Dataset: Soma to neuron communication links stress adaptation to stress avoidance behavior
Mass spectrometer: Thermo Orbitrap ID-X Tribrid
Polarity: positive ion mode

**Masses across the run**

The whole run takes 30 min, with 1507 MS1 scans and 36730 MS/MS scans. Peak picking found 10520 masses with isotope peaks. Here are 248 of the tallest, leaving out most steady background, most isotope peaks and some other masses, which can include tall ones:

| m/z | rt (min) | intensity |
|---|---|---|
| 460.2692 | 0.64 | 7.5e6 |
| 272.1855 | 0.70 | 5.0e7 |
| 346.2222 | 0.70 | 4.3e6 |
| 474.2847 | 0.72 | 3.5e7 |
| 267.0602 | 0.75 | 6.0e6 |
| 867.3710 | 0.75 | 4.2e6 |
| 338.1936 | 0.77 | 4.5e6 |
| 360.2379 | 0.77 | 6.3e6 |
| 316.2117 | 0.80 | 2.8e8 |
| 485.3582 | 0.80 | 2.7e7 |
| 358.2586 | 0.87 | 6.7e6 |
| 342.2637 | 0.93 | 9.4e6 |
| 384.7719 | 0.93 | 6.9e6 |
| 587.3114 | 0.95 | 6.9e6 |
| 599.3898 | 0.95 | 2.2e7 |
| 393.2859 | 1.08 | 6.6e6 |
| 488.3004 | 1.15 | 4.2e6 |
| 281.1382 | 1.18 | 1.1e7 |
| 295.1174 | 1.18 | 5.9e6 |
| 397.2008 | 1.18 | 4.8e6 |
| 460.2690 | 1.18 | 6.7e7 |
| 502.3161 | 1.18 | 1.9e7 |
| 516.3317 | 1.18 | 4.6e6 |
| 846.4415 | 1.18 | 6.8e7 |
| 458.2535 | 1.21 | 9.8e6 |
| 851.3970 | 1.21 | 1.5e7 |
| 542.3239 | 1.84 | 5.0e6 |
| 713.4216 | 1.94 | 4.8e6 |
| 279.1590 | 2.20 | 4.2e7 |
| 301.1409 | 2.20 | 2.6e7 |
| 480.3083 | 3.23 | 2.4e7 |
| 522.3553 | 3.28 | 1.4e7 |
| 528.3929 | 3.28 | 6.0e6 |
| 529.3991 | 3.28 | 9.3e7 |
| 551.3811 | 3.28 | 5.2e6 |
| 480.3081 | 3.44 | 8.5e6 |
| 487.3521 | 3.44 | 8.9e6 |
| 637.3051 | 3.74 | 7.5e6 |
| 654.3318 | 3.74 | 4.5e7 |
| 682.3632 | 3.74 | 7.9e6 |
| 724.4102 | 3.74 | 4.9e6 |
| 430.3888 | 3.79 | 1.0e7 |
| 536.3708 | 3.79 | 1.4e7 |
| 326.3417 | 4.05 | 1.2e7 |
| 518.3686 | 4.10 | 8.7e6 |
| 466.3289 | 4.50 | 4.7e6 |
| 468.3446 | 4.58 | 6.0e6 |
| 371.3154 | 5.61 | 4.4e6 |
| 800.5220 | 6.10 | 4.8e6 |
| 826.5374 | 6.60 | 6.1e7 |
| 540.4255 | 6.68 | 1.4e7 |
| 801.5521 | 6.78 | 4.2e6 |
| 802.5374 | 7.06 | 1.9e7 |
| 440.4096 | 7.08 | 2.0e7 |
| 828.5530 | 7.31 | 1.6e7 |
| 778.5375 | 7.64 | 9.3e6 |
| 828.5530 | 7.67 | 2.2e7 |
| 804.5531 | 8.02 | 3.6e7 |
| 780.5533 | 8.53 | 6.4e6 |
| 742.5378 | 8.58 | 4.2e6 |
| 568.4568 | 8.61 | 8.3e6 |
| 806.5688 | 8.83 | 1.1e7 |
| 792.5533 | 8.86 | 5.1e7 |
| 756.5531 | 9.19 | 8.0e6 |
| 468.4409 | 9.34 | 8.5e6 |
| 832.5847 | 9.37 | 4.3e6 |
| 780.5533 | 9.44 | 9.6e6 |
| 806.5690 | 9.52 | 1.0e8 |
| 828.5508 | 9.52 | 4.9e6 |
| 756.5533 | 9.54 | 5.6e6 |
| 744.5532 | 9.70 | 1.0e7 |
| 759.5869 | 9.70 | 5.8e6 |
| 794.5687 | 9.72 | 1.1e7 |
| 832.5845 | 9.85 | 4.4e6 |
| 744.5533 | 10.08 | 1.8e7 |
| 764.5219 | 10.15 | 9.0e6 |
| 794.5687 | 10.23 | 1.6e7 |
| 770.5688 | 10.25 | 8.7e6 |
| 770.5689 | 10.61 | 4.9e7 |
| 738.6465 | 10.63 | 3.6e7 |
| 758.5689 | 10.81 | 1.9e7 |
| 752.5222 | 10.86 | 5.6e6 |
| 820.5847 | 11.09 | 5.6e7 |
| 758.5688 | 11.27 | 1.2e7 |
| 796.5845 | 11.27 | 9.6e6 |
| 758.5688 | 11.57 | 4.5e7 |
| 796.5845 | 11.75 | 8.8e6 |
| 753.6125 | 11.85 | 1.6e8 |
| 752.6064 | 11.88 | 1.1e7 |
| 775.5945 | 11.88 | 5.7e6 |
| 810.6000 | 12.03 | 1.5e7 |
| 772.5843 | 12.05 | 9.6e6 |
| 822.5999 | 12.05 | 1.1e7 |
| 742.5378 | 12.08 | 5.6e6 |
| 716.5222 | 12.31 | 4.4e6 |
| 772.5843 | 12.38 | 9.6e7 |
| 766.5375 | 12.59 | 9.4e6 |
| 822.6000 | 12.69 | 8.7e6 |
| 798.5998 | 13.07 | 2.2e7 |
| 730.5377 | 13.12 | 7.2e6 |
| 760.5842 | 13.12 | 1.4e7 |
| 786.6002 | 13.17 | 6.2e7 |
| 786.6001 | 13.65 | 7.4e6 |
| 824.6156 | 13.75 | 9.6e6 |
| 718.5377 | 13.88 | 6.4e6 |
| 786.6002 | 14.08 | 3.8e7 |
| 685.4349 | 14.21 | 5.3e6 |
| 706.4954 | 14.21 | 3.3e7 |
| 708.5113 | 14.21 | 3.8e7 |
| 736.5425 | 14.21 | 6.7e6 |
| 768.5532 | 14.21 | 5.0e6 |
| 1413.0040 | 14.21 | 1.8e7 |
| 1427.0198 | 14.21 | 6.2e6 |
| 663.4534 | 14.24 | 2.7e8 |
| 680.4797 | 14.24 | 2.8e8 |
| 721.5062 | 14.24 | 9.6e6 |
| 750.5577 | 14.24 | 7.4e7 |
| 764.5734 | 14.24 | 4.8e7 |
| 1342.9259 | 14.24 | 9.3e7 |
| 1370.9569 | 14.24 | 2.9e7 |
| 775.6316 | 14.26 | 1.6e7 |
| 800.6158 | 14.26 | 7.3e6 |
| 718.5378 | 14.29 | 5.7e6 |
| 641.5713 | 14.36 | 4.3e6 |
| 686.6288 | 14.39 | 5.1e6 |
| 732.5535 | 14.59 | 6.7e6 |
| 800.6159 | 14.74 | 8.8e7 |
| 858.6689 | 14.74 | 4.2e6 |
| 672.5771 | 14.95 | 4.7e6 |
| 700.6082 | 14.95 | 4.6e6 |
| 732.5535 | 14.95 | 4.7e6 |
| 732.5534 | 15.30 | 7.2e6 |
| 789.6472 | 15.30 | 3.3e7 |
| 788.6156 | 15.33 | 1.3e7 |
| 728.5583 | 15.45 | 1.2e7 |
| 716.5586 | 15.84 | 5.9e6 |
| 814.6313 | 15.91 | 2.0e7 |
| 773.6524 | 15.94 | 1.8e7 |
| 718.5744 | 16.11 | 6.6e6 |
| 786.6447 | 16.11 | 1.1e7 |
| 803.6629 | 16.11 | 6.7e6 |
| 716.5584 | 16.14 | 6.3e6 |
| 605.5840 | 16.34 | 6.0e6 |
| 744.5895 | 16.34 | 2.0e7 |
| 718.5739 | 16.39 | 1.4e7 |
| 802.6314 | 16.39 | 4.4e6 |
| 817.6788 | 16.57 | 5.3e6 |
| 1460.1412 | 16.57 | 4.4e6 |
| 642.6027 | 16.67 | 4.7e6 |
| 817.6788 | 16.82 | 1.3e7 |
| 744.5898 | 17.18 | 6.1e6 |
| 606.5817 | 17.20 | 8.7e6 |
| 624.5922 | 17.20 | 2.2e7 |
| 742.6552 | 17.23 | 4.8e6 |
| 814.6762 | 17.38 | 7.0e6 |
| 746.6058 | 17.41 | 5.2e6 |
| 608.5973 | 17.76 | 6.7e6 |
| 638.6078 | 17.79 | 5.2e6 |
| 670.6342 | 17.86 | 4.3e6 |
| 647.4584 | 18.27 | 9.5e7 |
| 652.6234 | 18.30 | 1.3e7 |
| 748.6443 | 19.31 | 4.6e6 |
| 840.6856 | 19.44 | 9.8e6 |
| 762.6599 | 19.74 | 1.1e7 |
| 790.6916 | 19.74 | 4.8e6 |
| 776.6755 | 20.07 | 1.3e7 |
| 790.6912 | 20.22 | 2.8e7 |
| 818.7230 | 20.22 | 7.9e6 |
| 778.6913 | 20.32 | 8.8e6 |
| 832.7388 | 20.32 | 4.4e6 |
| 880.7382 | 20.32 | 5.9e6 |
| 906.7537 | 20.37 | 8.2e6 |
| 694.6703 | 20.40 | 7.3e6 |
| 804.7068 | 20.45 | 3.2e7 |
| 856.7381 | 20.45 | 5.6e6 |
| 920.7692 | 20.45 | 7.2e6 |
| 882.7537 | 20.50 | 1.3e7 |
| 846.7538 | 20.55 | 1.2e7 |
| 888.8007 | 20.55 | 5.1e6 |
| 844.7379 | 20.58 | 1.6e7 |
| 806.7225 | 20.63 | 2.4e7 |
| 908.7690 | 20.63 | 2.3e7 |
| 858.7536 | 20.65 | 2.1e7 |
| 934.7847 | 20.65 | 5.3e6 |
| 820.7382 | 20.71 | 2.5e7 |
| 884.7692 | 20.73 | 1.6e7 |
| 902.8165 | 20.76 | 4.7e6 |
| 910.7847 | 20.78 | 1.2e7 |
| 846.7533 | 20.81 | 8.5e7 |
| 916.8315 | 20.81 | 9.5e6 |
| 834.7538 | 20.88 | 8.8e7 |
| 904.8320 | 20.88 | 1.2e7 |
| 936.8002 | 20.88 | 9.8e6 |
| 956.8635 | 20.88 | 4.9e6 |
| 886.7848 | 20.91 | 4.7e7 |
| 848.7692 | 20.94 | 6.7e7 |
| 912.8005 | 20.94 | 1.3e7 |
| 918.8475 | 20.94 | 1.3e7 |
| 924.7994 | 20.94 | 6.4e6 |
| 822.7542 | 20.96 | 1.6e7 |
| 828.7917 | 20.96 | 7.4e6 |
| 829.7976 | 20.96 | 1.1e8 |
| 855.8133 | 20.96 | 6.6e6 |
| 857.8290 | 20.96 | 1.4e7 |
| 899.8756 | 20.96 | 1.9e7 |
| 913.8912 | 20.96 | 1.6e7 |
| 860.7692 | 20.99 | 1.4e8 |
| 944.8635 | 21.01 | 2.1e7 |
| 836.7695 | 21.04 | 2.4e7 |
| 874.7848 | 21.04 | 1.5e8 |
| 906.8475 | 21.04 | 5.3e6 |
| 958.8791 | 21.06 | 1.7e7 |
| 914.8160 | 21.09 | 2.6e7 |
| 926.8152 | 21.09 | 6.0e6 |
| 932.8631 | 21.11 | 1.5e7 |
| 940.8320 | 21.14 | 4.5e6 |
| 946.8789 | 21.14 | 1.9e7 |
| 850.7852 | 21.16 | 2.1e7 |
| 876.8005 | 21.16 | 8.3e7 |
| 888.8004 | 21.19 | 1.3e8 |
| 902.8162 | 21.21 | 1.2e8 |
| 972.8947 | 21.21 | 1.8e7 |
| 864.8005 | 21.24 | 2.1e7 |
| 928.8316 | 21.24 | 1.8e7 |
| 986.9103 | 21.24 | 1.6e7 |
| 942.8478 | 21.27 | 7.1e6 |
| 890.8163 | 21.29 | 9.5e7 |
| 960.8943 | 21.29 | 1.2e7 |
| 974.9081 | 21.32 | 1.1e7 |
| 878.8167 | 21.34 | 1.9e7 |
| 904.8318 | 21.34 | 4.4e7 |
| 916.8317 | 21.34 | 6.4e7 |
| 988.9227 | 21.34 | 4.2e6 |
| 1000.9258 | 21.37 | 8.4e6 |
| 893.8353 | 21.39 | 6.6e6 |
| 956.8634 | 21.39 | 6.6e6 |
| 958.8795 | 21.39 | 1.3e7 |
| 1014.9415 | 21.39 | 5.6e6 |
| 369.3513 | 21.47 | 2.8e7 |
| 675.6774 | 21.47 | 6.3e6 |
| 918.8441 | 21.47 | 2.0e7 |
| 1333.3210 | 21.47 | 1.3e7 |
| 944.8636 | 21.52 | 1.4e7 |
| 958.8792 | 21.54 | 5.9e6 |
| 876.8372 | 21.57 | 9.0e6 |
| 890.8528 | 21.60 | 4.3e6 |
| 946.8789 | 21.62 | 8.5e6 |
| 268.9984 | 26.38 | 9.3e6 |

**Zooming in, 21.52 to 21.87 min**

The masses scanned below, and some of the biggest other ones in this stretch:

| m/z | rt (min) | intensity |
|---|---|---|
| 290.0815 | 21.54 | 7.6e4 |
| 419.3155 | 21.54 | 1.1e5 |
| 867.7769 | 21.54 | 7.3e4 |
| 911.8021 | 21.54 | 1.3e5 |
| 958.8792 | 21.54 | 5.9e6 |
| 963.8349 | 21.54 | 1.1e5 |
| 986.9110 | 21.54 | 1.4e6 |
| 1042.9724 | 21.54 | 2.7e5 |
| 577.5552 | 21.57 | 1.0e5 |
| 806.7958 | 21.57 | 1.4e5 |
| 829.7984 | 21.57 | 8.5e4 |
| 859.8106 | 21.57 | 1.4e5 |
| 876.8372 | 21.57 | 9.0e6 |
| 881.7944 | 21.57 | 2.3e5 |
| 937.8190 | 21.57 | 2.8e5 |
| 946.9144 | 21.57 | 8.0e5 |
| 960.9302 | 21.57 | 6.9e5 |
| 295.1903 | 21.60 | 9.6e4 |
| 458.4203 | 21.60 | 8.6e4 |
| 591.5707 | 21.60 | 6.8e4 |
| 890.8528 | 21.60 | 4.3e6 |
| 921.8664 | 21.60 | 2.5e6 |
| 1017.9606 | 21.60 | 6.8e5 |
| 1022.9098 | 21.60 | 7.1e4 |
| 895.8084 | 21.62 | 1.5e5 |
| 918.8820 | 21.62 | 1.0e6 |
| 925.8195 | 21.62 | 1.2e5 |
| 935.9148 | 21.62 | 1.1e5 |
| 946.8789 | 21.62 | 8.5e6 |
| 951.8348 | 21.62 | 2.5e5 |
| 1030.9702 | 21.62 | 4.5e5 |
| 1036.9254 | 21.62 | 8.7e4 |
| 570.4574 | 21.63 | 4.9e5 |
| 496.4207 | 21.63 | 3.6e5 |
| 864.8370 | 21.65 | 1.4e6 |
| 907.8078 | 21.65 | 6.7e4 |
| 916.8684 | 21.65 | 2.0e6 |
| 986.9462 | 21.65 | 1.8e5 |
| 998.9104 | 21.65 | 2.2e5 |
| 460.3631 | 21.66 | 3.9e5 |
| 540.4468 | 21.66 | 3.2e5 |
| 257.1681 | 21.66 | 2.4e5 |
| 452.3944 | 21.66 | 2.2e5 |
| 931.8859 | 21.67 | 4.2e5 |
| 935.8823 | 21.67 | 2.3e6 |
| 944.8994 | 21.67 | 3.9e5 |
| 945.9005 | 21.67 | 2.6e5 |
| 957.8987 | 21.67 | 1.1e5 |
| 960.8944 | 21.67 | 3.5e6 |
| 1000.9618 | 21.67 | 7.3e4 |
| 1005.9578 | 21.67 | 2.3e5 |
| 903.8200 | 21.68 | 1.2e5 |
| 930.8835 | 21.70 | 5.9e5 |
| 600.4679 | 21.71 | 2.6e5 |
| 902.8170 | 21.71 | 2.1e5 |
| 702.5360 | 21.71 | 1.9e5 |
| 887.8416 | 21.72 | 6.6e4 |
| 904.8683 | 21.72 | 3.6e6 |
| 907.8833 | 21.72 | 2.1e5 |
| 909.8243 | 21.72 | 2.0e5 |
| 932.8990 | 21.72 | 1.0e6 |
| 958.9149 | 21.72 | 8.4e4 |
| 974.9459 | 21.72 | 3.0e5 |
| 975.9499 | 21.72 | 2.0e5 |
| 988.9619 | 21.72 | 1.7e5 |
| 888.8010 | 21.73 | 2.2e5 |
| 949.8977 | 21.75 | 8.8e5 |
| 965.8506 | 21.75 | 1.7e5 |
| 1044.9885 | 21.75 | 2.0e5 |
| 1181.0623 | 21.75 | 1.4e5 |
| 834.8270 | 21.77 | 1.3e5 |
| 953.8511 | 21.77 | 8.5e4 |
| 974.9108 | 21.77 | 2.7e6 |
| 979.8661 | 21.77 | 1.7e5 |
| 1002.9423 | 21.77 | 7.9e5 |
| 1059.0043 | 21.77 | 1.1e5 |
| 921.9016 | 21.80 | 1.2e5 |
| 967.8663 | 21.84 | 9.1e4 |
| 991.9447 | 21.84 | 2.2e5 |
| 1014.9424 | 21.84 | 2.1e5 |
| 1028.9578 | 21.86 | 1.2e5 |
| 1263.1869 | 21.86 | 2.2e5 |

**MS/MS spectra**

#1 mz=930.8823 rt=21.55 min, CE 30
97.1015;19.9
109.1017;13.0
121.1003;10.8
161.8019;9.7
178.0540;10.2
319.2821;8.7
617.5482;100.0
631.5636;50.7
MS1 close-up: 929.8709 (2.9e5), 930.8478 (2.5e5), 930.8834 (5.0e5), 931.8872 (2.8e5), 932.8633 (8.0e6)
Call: Best ion formula, uncertain: C60H116NO5+. Estimated probability 0.58.
Fragment ions: 631.5636 C41H75O4+ | 617.5482 C40H73O4+ | 121.1003 C9H13+ | 109.1017 C8H13+ | 97.1015 C7H13+

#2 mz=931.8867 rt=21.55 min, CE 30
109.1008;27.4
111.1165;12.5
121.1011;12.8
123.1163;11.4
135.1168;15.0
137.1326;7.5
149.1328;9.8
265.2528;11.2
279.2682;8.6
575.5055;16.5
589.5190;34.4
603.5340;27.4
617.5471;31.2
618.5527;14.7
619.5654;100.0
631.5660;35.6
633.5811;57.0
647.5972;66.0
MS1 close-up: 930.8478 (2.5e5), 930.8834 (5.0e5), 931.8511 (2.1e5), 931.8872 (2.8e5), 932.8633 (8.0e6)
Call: Low-mass fragments fit 137.1326 C10H17+, 135.1168 C10H15+, 123.1163 C9H15+, 121.1011 C9H13+, 111.1165 C8H15+, 109.1008 C8H13+.

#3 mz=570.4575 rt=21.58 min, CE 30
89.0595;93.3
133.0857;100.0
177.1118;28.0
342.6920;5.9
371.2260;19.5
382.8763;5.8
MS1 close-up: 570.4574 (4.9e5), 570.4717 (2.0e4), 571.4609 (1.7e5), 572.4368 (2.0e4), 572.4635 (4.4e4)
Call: C29H64NO9+; most likely C29H60O9 as [M+NH4]+. No structure assigned. Estimated probability 0.95.
Fragment ions: 371.2260 C16H35O9+ (C13H29N lost) | 177.1118 C8H17O4+ | 133.0857 C6H13O3+ | 89.0595 C4H9O2+
Ranked candidates for C29H60O9 [M+NH4]+: CCCCCCCCCCCC(C)OCCOCCOCCOCCOCCOCCOCCOCCO: 0.26 | CCCCCCCCCCCCCOCCOCCOCCOCCOCCOCCOCCOCCO: 0.14 | CCCCCCCCCCC(CC)OCCOCCOCCOCCOCCOCCOCCOCCO (in silico): 0.04 | CCCCCCC(CCCCCC)OCCOCCOCCOCCOCCOCCOCCOCCO (in silico): 0.03 | other: 0.53

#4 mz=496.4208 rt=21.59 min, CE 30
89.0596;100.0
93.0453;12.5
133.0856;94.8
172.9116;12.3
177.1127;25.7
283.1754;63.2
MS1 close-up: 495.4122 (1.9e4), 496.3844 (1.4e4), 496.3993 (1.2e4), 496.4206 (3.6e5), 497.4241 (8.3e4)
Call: C26H58NO7+; most likely C26H54O7 as [M+NH4]+. No structure assigned. Estimated probability 0.91. Class: Organooxygen compounds.
Fragment ions: 283.1754 C12H27O7+

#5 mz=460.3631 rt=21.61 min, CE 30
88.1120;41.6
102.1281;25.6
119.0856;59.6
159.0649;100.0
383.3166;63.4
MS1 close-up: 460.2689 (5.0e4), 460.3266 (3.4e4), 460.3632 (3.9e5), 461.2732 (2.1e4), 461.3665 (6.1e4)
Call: The ion is C25H50NO6+. Estimated probability 0.96.
Fragment ions: 159.0649 C7H11O4+ | 119.0856 C9H11+

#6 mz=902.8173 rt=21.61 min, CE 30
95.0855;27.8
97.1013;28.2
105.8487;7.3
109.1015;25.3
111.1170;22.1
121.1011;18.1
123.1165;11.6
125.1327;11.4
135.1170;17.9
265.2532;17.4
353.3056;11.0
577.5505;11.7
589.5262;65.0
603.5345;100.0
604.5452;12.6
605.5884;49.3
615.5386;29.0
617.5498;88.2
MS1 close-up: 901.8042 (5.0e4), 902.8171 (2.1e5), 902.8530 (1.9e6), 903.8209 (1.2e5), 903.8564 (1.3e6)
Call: The ion is C57H108NO6+. Estimated probability 1.00. Class: Glycerolipids.
Fragment ions: 617.5498 C40H73O4+ | 603.5345 C39H71O4+ | 135.1170 C10H15+ | 125.1327 C9H17+ | 123.1165 C9H15+ | 121.1011 C9H13+ | 111.1170 C8H15+ | 109.1015 C8H13+ | 97.1013 C7H13+ | 95.0855 C7H11+

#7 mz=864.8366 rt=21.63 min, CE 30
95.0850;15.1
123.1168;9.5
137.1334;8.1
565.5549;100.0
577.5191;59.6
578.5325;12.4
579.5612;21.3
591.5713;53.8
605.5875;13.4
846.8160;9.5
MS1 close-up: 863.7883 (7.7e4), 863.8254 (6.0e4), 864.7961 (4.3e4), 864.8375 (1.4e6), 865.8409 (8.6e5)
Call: Best ion formula, uncertain: C55H110NO5+.
Fragment ions: 591.5713 C39H75O3+ | 565.5549 C37H73O3+ | 123.1168 C9H15+ | 95.0850 C7H11+

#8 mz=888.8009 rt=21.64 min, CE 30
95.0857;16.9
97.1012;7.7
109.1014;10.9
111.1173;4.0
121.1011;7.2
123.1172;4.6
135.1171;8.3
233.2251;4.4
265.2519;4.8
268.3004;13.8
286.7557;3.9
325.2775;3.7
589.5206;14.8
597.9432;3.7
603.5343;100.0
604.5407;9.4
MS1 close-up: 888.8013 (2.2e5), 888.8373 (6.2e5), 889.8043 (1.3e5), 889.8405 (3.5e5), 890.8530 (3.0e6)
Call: C56H106NO6+; most likely C56H102O6 as [M+NH4]+. No structure assigned. Estimated probability 0.96. Class: Glycerolipids.
Fragment ions: 603.5343 C39H71O4+ | 265.2519 C18H33O+ | 233.2251 C17H29+ | 135.1171 C10H15+ | 123.1172 C9H15+ | 121.1011 C9H13+ | 109.1014 C8H13+ | 97.1012 C7H13+ | 95.0857 C7H11+

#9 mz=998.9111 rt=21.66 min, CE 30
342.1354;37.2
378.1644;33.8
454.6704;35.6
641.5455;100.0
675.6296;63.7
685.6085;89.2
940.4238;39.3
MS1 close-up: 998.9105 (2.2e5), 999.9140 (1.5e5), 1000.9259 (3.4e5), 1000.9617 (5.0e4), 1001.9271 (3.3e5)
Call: [M+NH4]+ of TG 61:4, C64H116O6 (rule-based lipid annotation). Sum composition; the individual chains are not resolved.

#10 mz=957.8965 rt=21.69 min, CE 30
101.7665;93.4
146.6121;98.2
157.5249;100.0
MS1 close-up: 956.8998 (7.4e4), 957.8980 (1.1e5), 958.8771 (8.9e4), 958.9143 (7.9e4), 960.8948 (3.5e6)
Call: Best ion formula, uncertain: C61H117N2O5+. Another ion of the same compound would help confirm this. Some main peaks are unassigned, so the spectrum may be mixed.

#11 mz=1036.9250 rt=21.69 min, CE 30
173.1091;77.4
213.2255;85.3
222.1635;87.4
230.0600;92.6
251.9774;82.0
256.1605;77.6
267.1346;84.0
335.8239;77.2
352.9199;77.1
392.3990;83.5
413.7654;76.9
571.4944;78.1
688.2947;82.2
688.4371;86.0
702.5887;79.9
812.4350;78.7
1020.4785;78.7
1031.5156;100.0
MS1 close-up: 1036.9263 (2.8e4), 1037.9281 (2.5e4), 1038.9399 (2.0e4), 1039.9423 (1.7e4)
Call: The ion is C67H122NO6+. This scan alone may not settle the call. Some main peaks are unassigned, so the spectrum may be mixed.

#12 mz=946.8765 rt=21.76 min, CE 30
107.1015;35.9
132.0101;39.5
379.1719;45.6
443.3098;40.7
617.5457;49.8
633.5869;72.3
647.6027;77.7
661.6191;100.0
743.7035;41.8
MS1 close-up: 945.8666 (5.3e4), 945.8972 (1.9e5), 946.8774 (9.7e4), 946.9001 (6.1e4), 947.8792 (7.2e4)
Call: The ion is C60H116NO6+. This scan alone may not settle the call.

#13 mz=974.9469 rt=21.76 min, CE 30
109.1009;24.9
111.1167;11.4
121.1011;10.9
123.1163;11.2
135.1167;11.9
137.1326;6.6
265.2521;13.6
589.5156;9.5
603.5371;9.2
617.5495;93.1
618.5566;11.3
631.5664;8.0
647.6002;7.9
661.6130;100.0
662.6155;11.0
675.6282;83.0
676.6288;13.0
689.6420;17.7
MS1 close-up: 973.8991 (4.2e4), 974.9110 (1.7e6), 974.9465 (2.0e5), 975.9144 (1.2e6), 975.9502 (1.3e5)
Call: Low-mass fragments fit 137.1326 C10H17+, 135.1167 C10H15+, 123.1163 C9H15+, 121.1011 C9H13+, 111.1167 C8H15+, 109.1009 C8H13+. The spectrum may be mixed.

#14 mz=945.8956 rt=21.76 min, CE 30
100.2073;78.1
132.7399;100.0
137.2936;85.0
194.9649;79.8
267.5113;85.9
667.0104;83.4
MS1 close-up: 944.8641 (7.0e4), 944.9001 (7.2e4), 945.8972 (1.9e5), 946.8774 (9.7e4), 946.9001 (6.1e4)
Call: The ion is C60H117N2O5+. Another ion of the same compound would help confirm this. Some main peaks are unassigned, so the spectrum may be mixed.

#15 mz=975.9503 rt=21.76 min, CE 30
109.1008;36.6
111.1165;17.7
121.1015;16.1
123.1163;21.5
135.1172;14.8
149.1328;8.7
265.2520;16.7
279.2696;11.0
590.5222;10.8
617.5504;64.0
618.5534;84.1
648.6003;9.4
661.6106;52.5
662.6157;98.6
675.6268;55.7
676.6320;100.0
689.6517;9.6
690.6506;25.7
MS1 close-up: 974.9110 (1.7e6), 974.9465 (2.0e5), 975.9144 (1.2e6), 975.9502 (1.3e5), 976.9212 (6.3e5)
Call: Low-mass fragments fit 123.1163 C9H15+, 111.1165 C8H15+, 109.1008 C8H13+. The spectrum may be mixed.

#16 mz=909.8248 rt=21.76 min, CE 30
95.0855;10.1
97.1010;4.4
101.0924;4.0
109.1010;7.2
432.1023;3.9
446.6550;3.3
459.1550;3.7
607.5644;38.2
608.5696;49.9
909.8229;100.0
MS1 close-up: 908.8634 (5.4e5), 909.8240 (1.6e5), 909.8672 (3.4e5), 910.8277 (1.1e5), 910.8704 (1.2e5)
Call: Best ion formula, uncertain: C58H110NaO5+. Another ion of the same compound would help confirm this. Estimated probability 0.86. The spectrum may be mixed.
Fragment ions: 909.8229 C58H110NaO5+ precursor | 607.5644 C39H75O4+ | 109.1010 C8H13+ | 97.1010 C7H13+ | 95.0855 C7H11+

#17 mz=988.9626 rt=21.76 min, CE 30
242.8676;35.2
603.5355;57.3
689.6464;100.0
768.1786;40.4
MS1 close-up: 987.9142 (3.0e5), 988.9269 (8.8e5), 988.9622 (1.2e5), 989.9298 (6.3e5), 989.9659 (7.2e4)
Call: Best ion formula, uncertain: C64H126NO5+. Some main peaks are unassigned, so the spectrum may be mixed. The spectrum may be mixed.

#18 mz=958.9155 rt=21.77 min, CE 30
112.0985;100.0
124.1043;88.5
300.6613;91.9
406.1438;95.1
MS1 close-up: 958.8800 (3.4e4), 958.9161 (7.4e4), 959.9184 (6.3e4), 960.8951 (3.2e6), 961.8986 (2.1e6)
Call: Best ion formula, uncertain: C62H120NO5+. Another ion of the same compound would help confirm this. Some main peaks are unassigned, so the spectrum may be mixed.

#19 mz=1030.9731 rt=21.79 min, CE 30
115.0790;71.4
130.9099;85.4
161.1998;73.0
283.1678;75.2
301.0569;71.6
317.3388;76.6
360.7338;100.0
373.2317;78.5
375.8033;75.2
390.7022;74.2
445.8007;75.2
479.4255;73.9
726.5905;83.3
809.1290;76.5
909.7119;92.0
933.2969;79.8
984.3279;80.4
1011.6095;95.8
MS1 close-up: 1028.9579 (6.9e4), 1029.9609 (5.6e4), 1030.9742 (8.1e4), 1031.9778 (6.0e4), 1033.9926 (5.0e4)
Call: Best ion formula, uncertain: C66H128NO6+. Some main peaks are unassigned, so the spectrum may be mixed.

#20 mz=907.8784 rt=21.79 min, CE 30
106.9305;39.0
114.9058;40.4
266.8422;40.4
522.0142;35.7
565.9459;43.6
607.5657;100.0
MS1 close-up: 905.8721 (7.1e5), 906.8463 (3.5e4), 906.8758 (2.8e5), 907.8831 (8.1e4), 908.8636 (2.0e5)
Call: The ion is C57H115N2O5+. Another ion of the same compound would help confirm this. Some main peaks are unassigned, so the spectrum may be mixed.

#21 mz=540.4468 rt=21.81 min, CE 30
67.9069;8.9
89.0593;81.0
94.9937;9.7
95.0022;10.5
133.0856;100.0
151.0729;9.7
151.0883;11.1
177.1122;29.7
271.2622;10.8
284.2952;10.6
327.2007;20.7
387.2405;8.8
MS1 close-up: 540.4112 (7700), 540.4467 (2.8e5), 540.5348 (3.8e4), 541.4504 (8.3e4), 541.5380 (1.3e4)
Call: Tentatively CCCCCCCCCCCCCCOCCOCCOCCOCCOCCOCCOCCO or a related isomer (C28H58O8, [M+NH4]+). Estimated probability 0.57. Class: Organooxygen compounds.
Fragment ions: 327.2007 C14H31O8+ | 284.2952 C18H38NO+ | 271.2622 C17H35O2+

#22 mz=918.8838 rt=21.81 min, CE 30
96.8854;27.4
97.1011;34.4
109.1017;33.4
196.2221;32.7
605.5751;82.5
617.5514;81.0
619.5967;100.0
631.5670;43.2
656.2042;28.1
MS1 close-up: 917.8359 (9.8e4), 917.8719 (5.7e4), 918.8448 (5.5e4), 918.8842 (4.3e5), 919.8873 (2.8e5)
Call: The ion is C59H116NO5+. This scan alone may not settle the call.

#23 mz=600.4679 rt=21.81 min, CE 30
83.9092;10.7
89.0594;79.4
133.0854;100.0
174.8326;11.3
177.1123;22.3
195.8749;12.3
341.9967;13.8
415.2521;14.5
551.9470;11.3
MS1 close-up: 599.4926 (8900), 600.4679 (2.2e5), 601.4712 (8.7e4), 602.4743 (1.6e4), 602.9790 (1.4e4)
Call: Tentatively Polidocanol, CCCCCCCCCCCCOCCOCCOCCOCCOCCOCCOCCOCCOCCO or a related isomer (C30H62O10, [M+NH4]+). Estimated probability 0.70. Class: Organooxygen compounds.
Fragment ions: 415.2521 C18H39O10+ (C12H27N lost) | 177.1123 C8H17O4+ | 133.0854 C6H13O3+ | 89.0594 C4H9O2+

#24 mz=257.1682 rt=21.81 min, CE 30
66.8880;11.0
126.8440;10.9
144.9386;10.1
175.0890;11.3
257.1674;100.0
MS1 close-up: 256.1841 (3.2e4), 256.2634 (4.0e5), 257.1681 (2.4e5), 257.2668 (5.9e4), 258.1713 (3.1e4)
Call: The ion is C13H25N2OS+. This scan alone may not settle the call.

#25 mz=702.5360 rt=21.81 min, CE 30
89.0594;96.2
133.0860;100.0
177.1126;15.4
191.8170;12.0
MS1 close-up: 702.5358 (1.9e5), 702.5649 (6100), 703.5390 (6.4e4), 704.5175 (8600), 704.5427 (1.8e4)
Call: C35H76NO12+; most likely C35H72O12 as [M+NH4]+. No structure assigned. Estimated probability 0.81.
Fragment ions: 177.1126 C8H17O4+ | 133.0860 C6H13O3+ | 89.0594 C4H9O2+
Ranked candidates for C35H72O12 [M+NH4]+: CCCCCCCCCCCCCOCCOCCOCCOCCOCCOCCOCCOCCOCCOCCOCCO: 0.49 | CC(C)CCCCCCCCCCOCCOCCOCCOCCOCCOCCOCCOCCOCCOCCOCCO: 0.03 | other: 0.48

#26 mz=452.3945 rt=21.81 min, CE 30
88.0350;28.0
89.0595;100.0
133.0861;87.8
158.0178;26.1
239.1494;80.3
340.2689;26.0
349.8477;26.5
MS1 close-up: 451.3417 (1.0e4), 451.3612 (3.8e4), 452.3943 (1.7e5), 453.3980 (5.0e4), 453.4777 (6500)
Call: [M+NH4]+ of C24H50O6; probably CCCCCCCCCCCCCCOCCOCCOCCOCCOCCO or a near isomer. Estimated probability 0.71. Class: Organooxygen compounds.
Fragment ions: 239.1494 C10H23O6+

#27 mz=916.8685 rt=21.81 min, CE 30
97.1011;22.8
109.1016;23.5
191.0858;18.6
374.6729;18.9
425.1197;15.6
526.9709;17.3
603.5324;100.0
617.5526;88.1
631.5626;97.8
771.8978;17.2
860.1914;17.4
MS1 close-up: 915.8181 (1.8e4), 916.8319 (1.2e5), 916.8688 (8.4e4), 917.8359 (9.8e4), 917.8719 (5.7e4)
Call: Best ion formula, uncertain: C59H114NO5+. The spectrum may be mixed.

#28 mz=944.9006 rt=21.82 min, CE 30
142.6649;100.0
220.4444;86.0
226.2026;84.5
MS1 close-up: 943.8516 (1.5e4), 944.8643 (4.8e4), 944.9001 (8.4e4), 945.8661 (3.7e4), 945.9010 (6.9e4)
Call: Best ion formula, uncertain: C61H118NO5+. This scan alone may not settle the call. Some main peaks are unassigned, so the spectrum may be mixed.

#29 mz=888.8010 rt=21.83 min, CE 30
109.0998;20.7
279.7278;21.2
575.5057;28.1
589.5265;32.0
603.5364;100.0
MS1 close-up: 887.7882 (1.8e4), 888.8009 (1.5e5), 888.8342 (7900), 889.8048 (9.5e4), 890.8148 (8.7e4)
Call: The ion is C56H106NO6+.

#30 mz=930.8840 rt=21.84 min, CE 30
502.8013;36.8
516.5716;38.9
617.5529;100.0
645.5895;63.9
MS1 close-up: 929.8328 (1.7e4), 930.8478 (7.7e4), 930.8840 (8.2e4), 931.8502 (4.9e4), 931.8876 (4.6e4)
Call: Best ion formula, uncertain: C60H116NO5+. This scan alone may not settle the call.

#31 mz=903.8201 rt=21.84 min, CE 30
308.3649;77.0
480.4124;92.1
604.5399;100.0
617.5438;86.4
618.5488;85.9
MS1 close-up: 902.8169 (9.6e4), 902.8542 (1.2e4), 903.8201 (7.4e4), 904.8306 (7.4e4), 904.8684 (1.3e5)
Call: The ion is C57H108NO6+. What was isolated is the M+1 isotope of that ion.

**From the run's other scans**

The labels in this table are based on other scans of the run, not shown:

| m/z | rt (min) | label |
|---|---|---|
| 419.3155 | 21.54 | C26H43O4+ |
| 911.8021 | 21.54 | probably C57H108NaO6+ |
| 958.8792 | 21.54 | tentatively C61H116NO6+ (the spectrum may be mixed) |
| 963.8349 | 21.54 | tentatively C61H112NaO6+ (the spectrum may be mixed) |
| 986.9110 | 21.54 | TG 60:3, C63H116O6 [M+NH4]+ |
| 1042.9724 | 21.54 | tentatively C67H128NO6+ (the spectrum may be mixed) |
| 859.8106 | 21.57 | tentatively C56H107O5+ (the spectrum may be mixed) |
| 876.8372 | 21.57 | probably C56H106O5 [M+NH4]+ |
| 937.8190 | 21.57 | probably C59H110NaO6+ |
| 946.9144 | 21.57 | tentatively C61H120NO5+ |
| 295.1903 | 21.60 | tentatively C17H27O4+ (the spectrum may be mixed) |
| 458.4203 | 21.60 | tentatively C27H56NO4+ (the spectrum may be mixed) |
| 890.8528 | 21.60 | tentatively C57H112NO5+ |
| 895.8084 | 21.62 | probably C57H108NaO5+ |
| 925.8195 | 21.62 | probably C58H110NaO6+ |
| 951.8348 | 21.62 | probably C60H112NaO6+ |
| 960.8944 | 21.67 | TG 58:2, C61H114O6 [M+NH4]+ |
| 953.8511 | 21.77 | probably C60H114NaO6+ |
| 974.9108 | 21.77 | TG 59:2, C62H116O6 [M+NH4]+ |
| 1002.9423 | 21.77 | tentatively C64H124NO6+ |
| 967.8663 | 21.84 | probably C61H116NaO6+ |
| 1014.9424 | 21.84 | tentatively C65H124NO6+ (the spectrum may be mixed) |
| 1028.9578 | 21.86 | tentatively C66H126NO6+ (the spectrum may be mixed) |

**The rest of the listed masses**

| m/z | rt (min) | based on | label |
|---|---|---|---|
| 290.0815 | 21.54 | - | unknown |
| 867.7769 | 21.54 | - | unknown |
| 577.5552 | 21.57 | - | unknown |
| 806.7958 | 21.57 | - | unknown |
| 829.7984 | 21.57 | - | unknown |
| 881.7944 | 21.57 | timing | probably [M+Na]+ of the molecule that gives 876.8372 (C56H106O5) |
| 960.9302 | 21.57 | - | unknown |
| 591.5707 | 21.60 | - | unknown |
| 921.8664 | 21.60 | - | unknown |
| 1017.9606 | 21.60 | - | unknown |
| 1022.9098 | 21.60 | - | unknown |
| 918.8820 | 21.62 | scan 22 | probably C59H116NO5+ |
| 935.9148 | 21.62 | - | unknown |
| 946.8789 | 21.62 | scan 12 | probably C60H116NO6+ |
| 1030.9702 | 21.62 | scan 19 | tentatively C66H128NO6+ (the spectrum may be mixed) |
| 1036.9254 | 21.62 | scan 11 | probably C67H122NO6+ (the spectrum may be mixed) |
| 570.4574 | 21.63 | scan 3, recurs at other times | probably C29H60O9 [M+NH4]+ (perhaps background, or a peak's tail) |
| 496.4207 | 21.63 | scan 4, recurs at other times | probably C26H54O7 [M+NH4]+ (perhaps background, or a peak's tail) |
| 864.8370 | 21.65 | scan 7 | tentatively C55H110NO5+ |
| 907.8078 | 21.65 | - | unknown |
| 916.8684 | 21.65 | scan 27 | tentatively C59H114NO5+ (the spectrum may be mixed) |
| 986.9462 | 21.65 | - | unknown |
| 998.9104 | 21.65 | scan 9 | TG 61:4, C64H116O6 [M+NH4]+ |
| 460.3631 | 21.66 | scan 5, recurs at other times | C25H50NO6+ (perhaps background, or a peak's tail) |
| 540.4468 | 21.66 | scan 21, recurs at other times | tentatively CCCCCCCCCCCCCCOCCOCCOCCOCCOCCOCCOCCO or an isomer, C28H58O8 [M+NH4]+, usually a lab contaminant (perhaps background, or a peak's tail) |
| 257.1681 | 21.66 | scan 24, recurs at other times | probably C13H25N2OS+ (perhaps background, or a peak's tail) |
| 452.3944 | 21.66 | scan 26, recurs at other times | likely CCCCCCCCCCCCCCOCCOCCOCCOCCOCCO or an isomer, C24H50O6 [M+NH4]+, usually a lab contaminant (perhaps background, or a peak's tail) |
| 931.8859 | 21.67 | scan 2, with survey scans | probably an isotope peak of 930.8835 |
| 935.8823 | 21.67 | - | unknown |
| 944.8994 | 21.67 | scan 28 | tentatively C61H118NO5+ (the spectrum may be mixed) |
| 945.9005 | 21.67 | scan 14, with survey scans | probably an isotope peak of 944.8994, and not the ion that its scan alone suggests |
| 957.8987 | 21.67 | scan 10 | tentatively C61H117N2O5+ (the spectrum may be mixed) |
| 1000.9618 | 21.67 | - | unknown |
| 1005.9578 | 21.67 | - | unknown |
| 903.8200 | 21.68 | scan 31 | perhaps an isotope peak of C57H108NO6+ |
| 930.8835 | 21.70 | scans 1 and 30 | tentatively C60H116NO5+ |
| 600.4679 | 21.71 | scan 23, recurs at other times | tentatively Polidocanol or an isomer, C30H62O10 [M+NH4]+, usually a lab contaminant (perhaps background, or a peak's tail) |
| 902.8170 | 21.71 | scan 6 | C57H108NO6+ |
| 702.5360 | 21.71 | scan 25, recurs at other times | probably C35H72O12 [M+NH4]+ (perhaps background, or a peak's tail) |
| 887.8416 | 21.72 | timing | probably [M+H]+ of the molecule that gives 909.8243 (tentatively C58H110O5) |
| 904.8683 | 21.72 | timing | probably [M+NH4]+ of the molecule that gives 909.8243 (tentatively C58H110O5) |
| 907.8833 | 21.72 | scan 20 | probably C57H115N2O5+ (the spectrum may be mixed) |
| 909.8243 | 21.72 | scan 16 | tentatively C58H110NaO5+ (the spectrum may be mixed), which with 887.8416 and 904.8683 fits [M+Na]+ of C58H110O5 |
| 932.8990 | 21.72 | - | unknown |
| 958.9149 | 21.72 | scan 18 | tentatively C62H120NO5+ (the spectrum may be mixed) |
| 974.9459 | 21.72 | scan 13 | unknown |
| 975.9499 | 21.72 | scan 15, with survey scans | probably an isotope peak of 974.9459 |
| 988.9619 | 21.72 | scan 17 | tentatively C64H126NO5+ (the spectrum may be mixed) |
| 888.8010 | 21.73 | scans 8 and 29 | probably C56H102O6 [M+NH4]+ |
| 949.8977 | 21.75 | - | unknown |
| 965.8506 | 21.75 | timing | probably [M+Na]+ of the molecule that gives 960.8944 (TG 58:2) |
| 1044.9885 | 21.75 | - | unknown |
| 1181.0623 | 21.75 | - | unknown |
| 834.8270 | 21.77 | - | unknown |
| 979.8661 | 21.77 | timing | probably [M+Na]+ of the molecule that gives 974.9108 (TG 59:2) |
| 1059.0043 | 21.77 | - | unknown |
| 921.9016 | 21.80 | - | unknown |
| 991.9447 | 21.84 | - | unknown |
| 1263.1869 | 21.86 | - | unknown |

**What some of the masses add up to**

- At 21.57 min, 2 masses probably come from one molecule, C56H106O5: 876.8372 [M+NH4]+ and 881.7944 [M+Na]+.
- At 21.67 min, 2 masses probably come from one molecule, TG 58:2 (C61H114O6): 960.8944 [M+NH4]+ and 965.8506 [M+Na]+.
- At 21.72 min, 3 masses probably come from one molecule, C58H110O5: 909.8243 [M+Na]+, 887.8416 [M+H]+ and 904.8683 [M+NH4]+.
- At 21.77 min, 2 masses probably come from one molecule, TG 59:2 (C62H116O6): 974.9108 [M+NH4]+ and 979.8661 [M+Na]+.